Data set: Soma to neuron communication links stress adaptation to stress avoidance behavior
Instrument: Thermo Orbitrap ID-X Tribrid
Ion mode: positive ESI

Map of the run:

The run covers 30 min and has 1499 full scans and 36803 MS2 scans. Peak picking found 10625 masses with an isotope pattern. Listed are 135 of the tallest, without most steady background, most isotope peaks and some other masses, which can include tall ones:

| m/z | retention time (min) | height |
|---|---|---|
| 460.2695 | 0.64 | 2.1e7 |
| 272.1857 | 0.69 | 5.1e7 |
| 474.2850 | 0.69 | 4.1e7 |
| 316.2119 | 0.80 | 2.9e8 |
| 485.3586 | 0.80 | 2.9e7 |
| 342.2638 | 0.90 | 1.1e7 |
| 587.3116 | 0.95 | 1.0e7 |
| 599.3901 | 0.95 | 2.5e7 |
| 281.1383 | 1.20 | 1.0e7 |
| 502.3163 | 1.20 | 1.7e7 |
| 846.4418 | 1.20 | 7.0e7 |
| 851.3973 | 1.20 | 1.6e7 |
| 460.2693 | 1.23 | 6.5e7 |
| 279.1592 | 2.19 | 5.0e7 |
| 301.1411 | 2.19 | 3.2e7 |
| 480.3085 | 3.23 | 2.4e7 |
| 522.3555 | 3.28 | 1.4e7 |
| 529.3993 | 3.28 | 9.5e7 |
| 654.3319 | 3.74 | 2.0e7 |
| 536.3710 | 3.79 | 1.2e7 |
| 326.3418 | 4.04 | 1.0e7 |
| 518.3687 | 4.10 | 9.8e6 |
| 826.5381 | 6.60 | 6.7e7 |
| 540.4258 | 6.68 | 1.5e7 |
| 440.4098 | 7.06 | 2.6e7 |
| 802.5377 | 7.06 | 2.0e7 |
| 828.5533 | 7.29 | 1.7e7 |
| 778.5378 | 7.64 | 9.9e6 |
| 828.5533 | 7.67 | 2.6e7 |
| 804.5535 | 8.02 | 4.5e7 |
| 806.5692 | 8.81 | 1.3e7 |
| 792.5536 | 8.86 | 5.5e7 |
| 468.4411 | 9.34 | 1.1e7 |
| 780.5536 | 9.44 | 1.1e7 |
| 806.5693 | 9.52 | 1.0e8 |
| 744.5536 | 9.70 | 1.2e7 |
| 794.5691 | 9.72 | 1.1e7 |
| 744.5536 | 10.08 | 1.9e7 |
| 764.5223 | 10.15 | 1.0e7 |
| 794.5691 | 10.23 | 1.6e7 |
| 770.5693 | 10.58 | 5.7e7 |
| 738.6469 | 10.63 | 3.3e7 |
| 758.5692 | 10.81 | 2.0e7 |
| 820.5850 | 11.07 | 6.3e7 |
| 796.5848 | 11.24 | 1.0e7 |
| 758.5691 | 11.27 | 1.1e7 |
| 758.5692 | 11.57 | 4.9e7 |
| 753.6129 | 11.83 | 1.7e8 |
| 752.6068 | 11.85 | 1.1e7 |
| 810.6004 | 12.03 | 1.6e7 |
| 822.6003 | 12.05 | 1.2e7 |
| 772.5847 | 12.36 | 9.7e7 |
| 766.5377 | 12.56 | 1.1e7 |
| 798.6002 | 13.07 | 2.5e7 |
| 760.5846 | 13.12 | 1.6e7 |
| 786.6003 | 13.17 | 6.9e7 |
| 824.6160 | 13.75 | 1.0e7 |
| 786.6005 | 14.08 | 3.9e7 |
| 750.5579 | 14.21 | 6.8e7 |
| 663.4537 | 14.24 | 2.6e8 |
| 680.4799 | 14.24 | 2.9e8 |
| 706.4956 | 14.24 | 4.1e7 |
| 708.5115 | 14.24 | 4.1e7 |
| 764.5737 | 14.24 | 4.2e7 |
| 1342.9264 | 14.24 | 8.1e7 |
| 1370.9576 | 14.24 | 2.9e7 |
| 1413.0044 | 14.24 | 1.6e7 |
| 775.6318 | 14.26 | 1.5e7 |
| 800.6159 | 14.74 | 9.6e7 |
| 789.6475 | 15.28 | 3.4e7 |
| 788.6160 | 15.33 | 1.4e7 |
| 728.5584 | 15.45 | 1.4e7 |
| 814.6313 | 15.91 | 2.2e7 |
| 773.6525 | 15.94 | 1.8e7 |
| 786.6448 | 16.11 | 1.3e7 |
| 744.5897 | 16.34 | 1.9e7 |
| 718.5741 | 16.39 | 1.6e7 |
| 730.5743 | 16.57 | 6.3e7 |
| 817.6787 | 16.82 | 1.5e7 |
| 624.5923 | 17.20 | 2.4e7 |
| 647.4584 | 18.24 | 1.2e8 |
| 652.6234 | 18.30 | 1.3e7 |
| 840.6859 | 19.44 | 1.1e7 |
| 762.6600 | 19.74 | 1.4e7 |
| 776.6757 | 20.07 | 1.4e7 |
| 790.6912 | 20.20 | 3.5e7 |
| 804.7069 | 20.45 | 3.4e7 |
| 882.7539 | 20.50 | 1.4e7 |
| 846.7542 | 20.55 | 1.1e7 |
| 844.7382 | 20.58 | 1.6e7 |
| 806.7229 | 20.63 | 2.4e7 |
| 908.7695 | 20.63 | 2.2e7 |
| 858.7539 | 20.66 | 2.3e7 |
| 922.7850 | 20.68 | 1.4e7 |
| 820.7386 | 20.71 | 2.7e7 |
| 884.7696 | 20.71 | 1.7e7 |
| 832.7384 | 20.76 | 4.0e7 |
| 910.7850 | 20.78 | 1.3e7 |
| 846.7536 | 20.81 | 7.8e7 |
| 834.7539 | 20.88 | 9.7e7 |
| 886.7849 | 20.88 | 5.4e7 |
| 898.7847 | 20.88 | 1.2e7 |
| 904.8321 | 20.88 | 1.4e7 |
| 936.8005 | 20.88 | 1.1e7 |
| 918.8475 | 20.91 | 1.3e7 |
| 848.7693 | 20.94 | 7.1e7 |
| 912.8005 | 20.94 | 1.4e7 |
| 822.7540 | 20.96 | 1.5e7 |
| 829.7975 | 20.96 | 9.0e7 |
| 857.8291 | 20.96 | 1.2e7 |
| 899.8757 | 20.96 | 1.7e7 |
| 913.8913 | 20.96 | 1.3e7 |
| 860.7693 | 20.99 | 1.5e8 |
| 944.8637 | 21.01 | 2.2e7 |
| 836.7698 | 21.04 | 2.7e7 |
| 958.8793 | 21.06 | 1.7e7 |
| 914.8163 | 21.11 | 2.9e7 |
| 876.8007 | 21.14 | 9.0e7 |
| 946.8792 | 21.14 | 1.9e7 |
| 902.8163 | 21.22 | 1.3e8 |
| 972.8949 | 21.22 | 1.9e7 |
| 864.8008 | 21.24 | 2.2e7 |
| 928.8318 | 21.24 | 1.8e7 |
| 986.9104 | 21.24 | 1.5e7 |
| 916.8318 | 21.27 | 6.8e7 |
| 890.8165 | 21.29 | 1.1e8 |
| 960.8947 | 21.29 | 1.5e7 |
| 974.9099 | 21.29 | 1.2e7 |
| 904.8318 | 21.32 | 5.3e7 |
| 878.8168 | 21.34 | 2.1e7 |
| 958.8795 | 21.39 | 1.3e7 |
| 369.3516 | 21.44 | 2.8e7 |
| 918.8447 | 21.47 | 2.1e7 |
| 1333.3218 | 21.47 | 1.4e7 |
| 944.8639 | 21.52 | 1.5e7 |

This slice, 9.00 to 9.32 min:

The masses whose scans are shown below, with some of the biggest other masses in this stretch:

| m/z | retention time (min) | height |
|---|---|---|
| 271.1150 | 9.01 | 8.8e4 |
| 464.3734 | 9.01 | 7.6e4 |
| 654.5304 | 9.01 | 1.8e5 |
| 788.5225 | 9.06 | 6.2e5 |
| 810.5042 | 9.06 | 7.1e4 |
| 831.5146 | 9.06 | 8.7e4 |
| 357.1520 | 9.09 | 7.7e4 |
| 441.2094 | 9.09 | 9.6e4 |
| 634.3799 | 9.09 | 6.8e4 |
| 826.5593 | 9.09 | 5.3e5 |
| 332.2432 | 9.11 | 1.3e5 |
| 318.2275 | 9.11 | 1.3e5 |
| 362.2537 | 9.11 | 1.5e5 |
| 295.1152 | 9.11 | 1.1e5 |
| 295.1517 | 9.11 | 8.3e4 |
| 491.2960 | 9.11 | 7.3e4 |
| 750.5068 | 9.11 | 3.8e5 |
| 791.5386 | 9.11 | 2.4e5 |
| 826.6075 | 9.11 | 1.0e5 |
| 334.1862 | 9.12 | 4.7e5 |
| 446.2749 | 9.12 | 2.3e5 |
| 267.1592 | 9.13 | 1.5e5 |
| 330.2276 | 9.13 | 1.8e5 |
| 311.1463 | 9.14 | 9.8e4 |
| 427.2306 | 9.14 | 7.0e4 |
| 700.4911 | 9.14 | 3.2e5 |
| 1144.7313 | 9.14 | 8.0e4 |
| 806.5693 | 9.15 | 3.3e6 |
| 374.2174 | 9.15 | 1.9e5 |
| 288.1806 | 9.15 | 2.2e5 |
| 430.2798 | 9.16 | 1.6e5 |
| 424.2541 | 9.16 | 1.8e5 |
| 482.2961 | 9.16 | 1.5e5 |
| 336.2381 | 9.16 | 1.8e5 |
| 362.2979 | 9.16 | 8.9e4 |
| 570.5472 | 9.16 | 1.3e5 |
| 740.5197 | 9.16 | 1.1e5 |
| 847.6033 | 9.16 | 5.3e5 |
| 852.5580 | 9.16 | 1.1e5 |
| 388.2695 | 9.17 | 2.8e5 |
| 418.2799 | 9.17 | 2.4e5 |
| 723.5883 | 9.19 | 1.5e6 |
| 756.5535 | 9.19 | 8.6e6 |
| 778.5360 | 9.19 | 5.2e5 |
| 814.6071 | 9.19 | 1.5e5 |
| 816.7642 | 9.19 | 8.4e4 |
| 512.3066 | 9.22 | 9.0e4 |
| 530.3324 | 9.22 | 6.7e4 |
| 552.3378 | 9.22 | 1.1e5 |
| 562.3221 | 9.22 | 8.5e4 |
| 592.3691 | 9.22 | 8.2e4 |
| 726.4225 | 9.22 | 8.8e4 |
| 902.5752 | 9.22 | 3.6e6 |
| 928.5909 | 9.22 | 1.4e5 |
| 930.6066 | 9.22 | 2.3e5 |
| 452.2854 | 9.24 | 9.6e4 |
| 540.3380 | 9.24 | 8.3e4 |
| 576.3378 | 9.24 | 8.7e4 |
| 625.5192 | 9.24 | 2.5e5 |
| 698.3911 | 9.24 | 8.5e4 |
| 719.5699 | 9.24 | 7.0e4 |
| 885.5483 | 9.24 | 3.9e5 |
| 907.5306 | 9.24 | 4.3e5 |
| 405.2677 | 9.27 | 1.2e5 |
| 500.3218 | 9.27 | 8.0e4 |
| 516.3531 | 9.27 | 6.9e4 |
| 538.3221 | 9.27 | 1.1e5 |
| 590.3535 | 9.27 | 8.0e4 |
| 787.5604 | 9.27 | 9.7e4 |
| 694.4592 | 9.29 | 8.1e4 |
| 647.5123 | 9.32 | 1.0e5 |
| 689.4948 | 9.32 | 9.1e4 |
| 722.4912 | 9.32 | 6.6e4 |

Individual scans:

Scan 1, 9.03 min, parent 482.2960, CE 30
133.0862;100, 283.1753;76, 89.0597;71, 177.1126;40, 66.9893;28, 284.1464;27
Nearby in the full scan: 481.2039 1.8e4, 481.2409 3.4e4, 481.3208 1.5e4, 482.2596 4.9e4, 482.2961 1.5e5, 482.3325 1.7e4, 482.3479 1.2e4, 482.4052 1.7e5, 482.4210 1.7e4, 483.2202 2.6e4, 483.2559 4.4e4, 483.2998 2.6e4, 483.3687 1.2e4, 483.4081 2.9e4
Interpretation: Ion formula C22H44NO10+; adduct and structure open.
Assigned peaks: 89.0597: C4H9O2+; 133.0862: C6H13O3+; 177.1126: C8H17O4+; 283.1753: C12H27O7+

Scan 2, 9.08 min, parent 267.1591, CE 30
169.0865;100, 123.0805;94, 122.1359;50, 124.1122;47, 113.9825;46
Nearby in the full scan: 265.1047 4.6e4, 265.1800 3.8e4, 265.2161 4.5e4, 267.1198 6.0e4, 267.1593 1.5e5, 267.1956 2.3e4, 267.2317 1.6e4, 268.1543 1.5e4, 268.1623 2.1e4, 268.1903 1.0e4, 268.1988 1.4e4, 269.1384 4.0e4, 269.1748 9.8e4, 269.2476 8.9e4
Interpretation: Ion formula C15H23O4+; adduct and structure open.
Assigned peaks: 123.0805: C8H11O+; 169.0865: C9H13O3+

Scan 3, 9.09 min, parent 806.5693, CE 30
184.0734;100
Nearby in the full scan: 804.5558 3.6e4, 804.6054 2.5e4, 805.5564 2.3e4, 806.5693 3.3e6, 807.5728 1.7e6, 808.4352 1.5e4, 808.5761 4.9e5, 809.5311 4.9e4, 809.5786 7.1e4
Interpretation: [M+H]+ of PC 38:6, C46H80NO8P.
Assigned peaks: 184.0734: C5H15NO4P+

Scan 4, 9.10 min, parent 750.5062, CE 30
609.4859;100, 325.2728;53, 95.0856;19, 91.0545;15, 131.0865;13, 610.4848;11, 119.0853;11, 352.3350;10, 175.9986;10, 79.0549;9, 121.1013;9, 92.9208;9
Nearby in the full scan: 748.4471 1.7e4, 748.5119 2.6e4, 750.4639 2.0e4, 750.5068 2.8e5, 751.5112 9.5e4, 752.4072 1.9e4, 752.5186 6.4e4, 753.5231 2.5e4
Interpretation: PE 37:6, C42H72NO8P, [M+H]+; phosphatidylethanolamine by its class-specific fragments.
Assigned peaks: 79.0549: C6H7+; 91.0545: C7H7+; 95.0856: C7H11+; 119.0853: C9H11+; 121.1013: C9H13+; 325.2728: C20H37O3+; 609.4859: C40H65O4+

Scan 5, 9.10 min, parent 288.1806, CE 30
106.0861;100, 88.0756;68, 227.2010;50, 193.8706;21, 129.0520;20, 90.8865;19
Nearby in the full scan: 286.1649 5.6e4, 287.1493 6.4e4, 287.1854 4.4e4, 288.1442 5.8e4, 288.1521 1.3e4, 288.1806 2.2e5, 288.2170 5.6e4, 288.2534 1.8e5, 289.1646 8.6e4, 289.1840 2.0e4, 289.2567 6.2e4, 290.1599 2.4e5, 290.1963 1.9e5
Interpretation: Ion formula C14H26NO5+; adduct and structure open. This scan alone may not settle the call. The spectrum may be mixed.
Structure candidates for C14H25NO5 [M+H]+, most likely first: O=C(O)CC1(CC(=O)N(CCO)CCO)CCCCC1, p=0.28; other, p=0.72
Assigned peaks: 88.0756: C4H10NO+; 106.0861: C4H12NO2+

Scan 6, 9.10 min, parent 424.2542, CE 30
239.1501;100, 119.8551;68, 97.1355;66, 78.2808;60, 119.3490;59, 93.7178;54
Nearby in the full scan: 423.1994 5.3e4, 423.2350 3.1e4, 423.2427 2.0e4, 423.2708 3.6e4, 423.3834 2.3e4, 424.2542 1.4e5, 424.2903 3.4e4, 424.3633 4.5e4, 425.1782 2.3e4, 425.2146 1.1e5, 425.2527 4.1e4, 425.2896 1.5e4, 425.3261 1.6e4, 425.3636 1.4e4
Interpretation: Tentative composition C19H38NO9+. This ion alone may not settle the call. Much of the strong signal is not assigned to this ion.

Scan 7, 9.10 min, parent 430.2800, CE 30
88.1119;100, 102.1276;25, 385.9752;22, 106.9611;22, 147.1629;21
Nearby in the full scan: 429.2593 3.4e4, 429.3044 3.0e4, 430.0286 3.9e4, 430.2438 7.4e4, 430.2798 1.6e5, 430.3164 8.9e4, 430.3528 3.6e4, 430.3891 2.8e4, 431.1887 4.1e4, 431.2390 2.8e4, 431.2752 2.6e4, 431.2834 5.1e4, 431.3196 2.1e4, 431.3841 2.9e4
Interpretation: Fragments with one fitting formula: 102.1276 C6H16N+, 88.1119 C5H14N+. No formula scored well. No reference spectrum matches. The spectrum may be mixed.

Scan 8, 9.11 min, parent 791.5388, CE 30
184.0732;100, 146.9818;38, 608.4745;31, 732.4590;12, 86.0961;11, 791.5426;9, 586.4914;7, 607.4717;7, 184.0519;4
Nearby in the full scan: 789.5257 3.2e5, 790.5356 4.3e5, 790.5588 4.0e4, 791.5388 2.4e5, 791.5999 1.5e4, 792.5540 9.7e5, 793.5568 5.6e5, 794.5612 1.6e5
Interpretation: Tentative composition C43H78NNaO8P+. Likely class: Glycerophospholipids. The selected precursor is its M+1 isotope peak.

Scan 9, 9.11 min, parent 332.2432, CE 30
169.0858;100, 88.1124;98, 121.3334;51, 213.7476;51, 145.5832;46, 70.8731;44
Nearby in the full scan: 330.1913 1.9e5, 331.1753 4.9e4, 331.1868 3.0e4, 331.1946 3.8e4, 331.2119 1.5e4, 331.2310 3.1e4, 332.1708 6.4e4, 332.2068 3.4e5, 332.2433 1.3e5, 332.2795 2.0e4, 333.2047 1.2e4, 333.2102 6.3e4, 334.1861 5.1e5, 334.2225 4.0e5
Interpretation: Tentative composition C17H34NO5+. This scan alone may not settle the call. The spectrum may be mixed.
Assigned peaks: 88.1124: C5H14N+; 169.0858: C9H13O3+

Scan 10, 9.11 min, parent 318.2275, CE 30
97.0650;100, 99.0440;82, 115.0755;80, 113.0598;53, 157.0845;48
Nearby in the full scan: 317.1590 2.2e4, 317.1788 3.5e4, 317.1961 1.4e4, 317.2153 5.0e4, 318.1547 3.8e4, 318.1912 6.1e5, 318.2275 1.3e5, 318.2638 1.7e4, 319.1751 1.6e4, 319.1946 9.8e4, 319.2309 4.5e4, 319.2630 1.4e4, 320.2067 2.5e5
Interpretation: Tentative composition C16H32NO5+. The spectrum may be mixed.
Assigned peaks: 97.0650: C6H9O+; 99.0440: C5H7O2+; 113.0598: C6H9O2+; 115.0755: C6H11O2+

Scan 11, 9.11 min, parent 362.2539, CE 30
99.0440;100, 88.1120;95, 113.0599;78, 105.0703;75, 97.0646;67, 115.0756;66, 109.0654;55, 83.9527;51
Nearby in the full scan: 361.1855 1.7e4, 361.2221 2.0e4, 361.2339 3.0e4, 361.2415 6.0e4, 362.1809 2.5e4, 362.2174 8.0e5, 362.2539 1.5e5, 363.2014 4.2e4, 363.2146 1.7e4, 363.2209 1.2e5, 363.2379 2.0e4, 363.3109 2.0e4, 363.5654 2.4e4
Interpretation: Tentative composition C18H36NO6+. This scan alone may not settle the call. The spectrum may be mixed.
Assigned peaks: 88.1120: C5H14N+; 97.0646: C6H9O+; 99.0440: C5H7O2+; 105.0703: C8H9+; 109.0654: C7H9O+; 113.0599: C6H9O2+; 115.0756: C6H11O2+

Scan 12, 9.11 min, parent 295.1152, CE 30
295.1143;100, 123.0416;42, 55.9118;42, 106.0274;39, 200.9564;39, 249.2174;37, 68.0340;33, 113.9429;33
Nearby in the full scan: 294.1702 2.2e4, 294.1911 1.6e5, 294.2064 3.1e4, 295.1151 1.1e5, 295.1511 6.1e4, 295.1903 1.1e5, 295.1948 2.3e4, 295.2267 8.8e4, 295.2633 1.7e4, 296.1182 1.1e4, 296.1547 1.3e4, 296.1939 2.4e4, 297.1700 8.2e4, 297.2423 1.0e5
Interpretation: Ion formula C13H20NaO6+; adduct and structure open. This ion alone may not settle the call. The spectrum may be mixed.

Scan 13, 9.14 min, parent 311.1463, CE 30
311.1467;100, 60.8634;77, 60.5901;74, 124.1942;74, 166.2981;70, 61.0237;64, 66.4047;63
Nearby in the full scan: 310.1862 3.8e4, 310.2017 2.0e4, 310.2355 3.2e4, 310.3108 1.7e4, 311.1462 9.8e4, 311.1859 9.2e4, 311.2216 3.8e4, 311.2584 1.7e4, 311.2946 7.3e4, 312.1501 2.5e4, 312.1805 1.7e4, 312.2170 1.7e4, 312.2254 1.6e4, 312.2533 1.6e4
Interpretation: Tentative composition C14H24NaO6+. This ion alone may not settle the call. Much of the strong signal is not assigned to this ion. The spectrum may be mixed.

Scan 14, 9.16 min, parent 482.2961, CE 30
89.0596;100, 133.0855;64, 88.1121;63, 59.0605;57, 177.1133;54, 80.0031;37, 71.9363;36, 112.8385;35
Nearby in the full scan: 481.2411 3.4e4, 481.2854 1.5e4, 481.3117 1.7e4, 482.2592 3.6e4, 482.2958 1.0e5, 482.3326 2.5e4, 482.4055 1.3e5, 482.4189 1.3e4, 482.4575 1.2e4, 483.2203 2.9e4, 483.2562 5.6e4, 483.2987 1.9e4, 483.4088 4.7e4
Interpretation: Ion formula C22H44NO10+; adduct and structure open. This scan alone may not settle the call. The spectrum may be mixed.
Assigned peaks: 88.1121: C5H14N+; 89.0596: C4H9O2+; 133.0855: C6H13O3+

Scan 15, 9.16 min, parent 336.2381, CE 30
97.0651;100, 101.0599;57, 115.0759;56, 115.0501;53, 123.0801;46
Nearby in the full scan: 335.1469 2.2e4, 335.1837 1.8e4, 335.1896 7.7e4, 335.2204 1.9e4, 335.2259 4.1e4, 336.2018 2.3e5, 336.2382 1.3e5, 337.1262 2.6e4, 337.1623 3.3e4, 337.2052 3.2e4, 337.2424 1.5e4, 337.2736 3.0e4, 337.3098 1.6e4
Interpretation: Ion formula C16H34NO6+; adduct and structure open.
Assigned peaks: 97.0651: C6H9O+; 101.0599: C5H9O2+; 115.0759: C6H11O2+; 123.0801: C8H11O+

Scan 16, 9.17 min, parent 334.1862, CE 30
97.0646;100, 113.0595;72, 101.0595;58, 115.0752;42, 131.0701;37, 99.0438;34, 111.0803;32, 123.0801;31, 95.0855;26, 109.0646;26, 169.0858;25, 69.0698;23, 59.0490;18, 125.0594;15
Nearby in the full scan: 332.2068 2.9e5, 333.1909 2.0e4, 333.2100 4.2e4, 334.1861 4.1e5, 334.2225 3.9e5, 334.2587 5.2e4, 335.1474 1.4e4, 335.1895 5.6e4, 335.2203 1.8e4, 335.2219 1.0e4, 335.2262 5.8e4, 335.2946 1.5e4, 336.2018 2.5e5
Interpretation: C15H28NO7+; most likely C15H24O7 as [M+NH4]+. No structure assigned.
Assigned peaks: 59.0490: C3H7O+; 69.0698: C5H9+; 95.0855: C7H11+; 97.0646: C6H9O+; 99.0438: C5H7O2+; 101.0595: C5H9O2+; 109.0646: C7H9O+; 111.0803: C7H11O+; 113.0595: C6H9O2+; 115.0752: C6H11O2+; 123.0801: C8H11O+; 125.0594: C7H9O2+; 131.0701: C6H11O3+; 169.0858: C9H13O3+

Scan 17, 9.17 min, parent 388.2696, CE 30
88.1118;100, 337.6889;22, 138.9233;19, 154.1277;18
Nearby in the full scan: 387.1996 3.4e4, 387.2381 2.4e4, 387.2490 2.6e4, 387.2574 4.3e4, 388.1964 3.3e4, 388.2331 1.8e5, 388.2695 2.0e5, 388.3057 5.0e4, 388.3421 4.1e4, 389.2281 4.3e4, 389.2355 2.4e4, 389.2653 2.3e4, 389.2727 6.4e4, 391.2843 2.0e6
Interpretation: Tentative composition C20H38NO6+. This ion alone may not settle the call. The spectrum may be mixed.
Assigned peaks: 88.1118: C5H14N+

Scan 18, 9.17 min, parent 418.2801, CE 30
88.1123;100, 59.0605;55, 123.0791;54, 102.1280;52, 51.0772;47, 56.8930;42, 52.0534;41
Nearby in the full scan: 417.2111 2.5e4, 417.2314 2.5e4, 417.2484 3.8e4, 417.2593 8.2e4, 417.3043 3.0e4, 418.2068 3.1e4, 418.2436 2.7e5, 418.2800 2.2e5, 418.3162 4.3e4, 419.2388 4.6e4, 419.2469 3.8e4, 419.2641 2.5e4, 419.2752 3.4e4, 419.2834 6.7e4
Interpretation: Tentative composition C21H40NO7+. This scan alone may not settle the call. The spectrum may be mixed.

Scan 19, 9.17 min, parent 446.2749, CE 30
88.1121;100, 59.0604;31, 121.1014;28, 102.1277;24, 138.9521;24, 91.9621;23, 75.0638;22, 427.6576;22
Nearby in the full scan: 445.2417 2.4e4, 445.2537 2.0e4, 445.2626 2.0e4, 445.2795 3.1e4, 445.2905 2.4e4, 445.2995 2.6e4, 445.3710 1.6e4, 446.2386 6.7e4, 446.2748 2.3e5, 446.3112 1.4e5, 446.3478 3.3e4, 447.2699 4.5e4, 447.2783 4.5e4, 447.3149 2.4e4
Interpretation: Fragments with one fitting formula: 121.1014 C9H13+, 102.1277 C6H16N+, 88.1121 C5H14N+, 59.0604 C2H7N2+. No formula scored well. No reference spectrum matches. The spectrum may be mixed.

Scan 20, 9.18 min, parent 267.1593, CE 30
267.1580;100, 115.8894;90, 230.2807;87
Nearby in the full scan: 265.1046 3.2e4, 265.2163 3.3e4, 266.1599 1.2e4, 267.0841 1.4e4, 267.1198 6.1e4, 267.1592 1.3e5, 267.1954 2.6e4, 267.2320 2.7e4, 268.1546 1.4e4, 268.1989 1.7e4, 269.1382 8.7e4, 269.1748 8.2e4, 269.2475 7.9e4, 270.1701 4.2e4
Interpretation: Tentative composition C15H23O4+. This scan alone may not settle the call.

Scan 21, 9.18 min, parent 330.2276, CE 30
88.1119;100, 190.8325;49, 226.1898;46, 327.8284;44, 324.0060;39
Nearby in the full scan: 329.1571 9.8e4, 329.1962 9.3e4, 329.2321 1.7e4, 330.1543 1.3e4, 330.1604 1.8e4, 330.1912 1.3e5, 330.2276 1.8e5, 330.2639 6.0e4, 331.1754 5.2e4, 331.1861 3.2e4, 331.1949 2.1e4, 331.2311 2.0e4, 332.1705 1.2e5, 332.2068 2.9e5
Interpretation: Tentative composition C17H32NO5+. This scan alone may not settle the call. Much of the strong signal is not assigned to this ion. The spectrum may be mixed.

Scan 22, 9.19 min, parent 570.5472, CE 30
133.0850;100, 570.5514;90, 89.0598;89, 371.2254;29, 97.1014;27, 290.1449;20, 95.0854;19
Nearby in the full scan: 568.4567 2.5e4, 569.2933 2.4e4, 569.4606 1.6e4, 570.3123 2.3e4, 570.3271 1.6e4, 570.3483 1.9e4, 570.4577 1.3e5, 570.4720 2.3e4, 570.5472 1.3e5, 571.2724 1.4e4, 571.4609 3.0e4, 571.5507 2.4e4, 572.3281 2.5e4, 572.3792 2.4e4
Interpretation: Fragments with one fitting formula: 97.1014 C7H13+, 95.0854 C7H11+, 89.0598 C4H9O2+. Possible markers: 89.0598 (polyethylene glycol unit). No formula scored well. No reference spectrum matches. The spectrum may be mixed.

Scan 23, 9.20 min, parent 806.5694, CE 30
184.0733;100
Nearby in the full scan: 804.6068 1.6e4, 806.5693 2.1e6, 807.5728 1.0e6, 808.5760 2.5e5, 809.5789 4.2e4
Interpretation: [M+H]+ of PC 38:6, C46H80NO8P.
Assigned peaks: 184.0733: C5H15NO4P+

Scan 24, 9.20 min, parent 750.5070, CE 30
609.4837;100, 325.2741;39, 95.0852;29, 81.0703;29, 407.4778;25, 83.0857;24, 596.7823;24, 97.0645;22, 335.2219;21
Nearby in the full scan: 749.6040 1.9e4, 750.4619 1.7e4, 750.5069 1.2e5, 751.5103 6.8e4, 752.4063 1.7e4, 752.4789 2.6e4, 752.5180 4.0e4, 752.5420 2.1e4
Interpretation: Level 3: PE 37:6 | C42H72NO8P | [M+H]+.
Assigned peaks: 81.0703: C6H9+; 83.0857: C6H11+; 95.0852: C7H11+; 97.0645: C6H9O+; 325.2741: C20H37O3+; 335.2219: C20H31O4+

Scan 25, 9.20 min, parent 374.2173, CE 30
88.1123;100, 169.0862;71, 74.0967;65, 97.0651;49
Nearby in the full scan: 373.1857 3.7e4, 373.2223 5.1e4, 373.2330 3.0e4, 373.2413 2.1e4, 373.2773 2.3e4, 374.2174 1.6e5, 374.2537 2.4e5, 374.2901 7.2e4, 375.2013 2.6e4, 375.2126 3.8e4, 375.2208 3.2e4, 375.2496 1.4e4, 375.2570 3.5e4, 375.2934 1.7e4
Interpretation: Tentative composition C18H32NO7+. The spectrum may be mixed.
Assigned peaks: 74.0967: C4H12N+; 88.1123: C5H14N+; 97.0651: C6H9O+; 169.0862: C9H13O3+

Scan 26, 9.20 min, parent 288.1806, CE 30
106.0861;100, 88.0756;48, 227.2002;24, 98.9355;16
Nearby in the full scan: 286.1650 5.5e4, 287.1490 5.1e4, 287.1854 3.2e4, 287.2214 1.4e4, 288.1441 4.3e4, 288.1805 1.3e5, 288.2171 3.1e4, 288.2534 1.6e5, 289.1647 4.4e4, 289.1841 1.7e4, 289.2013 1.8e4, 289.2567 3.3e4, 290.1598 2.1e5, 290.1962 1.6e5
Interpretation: Ion formula C14H26NO5+; adduct and structure open. This scan alone may not settle the call. The spectrum may be mixed.
Assigned peaks: 88.0756: C4H10NO+; 106.0861: C4H12NO2+

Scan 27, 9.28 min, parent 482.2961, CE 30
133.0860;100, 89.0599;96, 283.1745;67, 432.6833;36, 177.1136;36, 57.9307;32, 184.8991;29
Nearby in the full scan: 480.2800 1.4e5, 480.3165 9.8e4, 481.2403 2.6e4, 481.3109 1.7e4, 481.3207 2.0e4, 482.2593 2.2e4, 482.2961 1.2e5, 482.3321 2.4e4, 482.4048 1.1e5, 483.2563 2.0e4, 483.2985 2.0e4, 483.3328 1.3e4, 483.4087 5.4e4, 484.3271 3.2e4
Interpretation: Ion formula C22H44NO10+; adduct and structure open.
Assigned peaks: 89.0599: C4H9O2+; 133.0860: C6H13O3+; 177.1136: C11H15NO+•; 283.1745: C12H27O7+

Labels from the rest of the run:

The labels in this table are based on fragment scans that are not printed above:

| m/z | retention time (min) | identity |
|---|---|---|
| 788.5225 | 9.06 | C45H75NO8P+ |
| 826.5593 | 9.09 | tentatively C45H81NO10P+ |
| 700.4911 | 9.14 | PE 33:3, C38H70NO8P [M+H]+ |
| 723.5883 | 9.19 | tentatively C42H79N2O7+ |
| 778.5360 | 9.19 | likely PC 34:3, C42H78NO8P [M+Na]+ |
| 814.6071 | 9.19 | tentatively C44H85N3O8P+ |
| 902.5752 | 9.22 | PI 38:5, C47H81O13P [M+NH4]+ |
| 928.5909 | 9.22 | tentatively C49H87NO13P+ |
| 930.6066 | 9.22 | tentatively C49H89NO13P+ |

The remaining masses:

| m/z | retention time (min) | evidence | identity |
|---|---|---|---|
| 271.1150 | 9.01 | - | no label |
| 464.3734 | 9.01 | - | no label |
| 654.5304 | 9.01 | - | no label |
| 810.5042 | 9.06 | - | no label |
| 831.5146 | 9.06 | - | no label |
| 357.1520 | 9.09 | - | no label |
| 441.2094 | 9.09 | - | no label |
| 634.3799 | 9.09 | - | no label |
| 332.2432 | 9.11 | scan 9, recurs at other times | tentatively C17H34NO5+ (the spectrum may be mixed) (perhaps background, or a peak's tail) |
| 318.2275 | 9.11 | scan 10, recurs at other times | tentatively C16H32NO5+ (the spectrum may be mixed) (perhaps background, or a peak's tail) |
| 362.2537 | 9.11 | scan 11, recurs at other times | tentatively C18H36NO6+ (the spectrum may be mixed) (perhaps background, or a peak's tail) |
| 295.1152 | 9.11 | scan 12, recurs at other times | probably C13H20NaO6+ (the spectrum may be mixed) (perhaps background, or a peak's tail) |
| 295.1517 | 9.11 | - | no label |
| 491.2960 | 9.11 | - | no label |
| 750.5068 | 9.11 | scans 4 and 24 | PE 37:6, C42H72NO8P [M+H]+ |
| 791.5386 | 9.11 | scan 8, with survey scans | probably an isotope peak of 790.5357 |
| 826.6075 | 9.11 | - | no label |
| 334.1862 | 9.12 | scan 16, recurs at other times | probably C15H24O7 [M+NH4]+ (perhaps background, or a peak's tail) |
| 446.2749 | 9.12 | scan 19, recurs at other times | no label (perhaps background, or a peak's tail) |
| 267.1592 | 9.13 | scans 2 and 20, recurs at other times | C15H23O4+ (perhaps background, or a peak's tail) |
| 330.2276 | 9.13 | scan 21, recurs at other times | tentatively C17H32NO5+ (the spectrum may be mixed) (perhaps background, or a peak's tail) |
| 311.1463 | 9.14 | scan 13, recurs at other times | tentatively C14H24NaO6+ (the spectrum may be mixed) (perhaps background, or a peak's tail) |
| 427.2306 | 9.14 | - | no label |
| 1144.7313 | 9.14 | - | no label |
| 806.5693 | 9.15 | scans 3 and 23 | PC 38:6, C46H80NO8P [M+H]+ |
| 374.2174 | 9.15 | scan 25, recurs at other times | tentatively C18H32NO7+ (the spectrum may be mixed) (perhaps background, or a peak's tail) |
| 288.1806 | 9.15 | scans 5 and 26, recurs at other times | probably C14H26NO5+ (the spectrum may be mixed) (perhaps background, or a peak's tail) |
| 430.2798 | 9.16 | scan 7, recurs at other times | no label (perhaps background, or a peak's tail) |
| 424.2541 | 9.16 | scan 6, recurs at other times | tentatively C19H38NO9+ (the spectrum may be mixed) (perhaps background, or a peak's tail) |
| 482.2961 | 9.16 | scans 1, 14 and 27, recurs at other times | C22H44NO10+ (perhaps background, or a peak's tail) |
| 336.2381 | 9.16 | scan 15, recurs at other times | C16H34NO6+ (perhaps background, or a peak's tail) |
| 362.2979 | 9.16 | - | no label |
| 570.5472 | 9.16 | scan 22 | no label |
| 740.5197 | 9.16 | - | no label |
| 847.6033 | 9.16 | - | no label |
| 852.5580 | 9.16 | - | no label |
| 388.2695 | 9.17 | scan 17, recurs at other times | tentatively C20H38NO6+ (the spectrum may be mixed) (perhaps background, or a peak's tail) |
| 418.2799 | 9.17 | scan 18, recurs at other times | tentatively C21H40NO7+ (the spectrum may be mixed) (perhaps background, or a peak's tail) |
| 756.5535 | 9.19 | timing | probably [M+H]+ of the molecule that gives 778.5360 (likely PC 34:3) |
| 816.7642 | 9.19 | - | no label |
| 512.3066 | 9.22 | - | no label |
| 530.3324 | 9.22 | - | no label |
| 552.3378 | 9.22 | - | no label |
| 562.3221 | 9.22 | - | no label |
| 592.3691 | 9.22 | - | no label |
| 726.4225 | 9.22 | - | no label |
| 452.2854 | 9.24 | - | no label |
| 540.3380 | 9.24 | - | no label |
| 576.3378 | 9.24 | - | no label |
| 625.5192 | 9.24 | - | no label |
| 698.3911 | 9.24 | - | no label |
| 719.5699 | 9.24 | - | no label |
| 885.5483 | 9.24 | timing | probably [M+H]+ of the molecule that gives 902.5752 (PI 38:5) |
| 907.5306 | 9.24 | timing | probably [M+Na]+ of the molecule that gives 902.5752 (PI 38:5) |
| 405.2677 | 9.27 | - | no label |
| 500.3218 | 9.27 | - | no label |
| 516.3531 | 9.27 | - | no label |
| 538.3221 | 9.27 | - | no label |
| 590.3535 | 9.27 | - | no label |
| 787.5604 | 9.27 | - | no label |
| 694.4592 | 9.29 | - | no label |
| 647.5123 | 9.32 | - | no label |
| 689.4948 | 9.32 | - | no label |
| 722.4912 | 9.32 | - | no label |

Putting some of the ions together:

- At 9.19 min, 2 masses probably come from one molecule, likely PC 34:3 (C42H78NO8P): 778.5360 [M+Na]+ and 756.5535 [M+H]+.
- At 9.22 min, 3 masses probably come from one molecule, PI 38:5 (C47H81O13P): 902.5752 [M+NH4]+, 885.5483 [M+H]+ and 907.5306 [M+Na]+.